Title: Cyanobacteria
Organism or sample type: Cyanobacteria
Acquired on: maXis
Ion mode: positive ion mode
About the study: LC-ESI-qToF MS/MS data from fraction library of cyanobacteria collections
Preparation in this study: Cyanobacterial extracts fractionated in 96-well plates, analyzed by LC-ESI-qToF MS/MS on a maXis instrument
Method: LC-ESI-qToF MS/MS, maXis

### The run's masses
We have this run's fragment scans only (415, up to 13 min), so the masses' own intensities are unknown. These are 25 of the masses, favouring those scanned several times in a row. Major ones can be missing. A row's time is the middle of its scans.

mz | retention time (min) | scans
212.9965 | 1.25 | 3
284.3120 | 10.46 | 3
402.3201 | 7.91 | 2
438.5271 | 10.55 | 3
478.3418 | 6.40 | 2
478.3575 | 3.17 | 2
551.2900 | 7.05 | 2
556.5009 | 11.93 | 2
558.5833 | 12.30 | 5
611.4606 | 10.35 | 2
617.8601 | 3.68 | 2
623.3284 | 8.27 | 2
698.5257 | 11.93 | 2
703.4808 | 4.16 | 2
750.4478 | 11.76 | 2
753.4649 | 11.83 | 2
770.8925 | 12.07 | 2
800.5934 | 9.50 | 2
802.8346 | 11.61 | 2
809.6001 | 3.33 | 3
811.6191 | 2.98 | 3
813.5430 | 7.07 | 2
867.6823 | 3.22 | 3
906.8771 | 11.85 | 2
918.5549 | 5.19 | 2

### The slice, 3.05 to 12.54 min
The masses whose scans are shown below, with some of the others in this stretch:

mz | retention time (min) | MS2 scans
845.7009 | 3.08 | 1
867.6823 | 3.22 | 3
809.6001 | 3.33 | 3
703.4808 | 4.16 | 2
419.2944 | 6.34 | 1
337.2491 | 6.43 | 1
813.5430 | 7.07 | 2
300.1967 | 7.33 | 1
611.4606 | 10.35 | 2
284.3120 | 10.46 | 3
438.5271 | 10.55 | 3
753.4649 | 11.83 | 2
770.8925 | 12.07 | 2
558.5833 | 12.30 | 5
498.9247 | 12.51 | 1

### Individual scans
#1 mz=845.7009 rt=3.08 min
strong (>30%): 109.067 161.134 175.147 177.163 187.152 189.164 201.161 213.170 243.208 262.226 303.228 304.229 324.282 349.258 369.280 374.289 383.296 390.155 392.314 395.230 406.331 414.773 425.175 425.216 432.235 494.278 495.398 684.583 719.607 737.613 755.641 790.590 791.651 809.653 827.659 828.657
Best ion formula, uncertain: C56H93O5+.

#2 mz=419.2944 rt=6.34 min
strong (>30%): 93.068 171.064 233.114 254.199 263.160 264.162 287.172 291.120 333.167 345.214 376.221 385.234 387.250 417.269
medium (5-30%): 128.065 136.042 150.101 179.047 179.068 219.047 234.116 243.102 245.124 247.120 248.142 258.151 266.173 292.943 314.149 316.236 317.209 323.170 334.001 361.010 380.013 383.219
Best ion formula, uncertain: C27H40NaO2+. This ion alone may not settle the call. Much of the strong signal is not assigned to this ion.

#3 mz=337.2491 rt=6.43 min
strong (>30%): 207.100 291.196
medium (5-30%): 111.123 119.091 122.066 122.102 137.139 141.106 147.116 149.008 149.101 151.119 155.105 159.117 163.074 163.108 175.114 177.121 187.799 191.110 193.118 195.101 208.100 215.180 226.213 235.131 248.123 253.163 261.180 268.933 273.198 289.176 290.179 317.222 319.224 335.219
Best ion formula, uncertain: C22H34NaO+. This ion alone may not settle the call. Much of the strong signal is not assigned to this ion.

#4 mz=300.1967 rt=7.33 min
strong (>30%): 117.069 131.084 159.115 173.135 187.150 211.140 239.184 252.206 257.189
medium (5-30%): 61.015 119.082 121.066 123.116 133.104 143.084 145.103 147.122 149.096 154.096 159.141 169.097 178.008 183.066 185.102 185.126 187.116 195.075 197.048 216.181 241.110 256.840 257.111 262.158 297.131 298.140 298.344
Best ion formula, uncertain: C19H26NO2+.

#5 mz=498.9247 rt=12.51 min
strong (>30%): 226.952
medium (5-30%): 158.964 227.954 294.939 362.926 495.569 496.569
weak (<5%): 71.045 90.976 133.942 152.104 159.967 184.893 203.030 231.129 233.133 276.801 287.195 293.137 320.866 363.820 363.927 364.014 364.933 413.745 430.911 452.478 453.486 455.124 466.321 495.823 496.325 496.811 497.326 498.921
Reads as inorganic or metal-containing ion. Estimated probability 0.80.

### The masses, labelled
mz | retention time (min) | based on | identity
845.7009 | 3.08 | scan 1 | tentatively C56H93O5+
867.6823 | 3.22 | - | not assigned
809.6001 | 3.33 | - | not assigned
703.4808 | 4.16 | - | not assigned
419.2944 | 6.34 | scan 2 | tentatively C27H40NaO2+ (the spectrum may be mixed)
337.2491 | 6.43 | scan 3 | tentatively C22H34NaO+ (the spectrum may be mixed)
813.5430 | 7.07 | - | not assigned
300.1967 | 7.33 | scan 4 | tentatively C19H26NO2+
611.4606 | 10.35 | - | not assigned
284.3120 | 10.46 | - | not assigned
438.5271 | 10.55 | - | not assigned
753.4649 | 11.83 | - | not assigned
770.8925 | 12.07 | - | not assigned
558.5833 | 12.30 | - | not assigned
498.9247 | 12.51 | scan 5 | probably an inorganic or metal-containing ion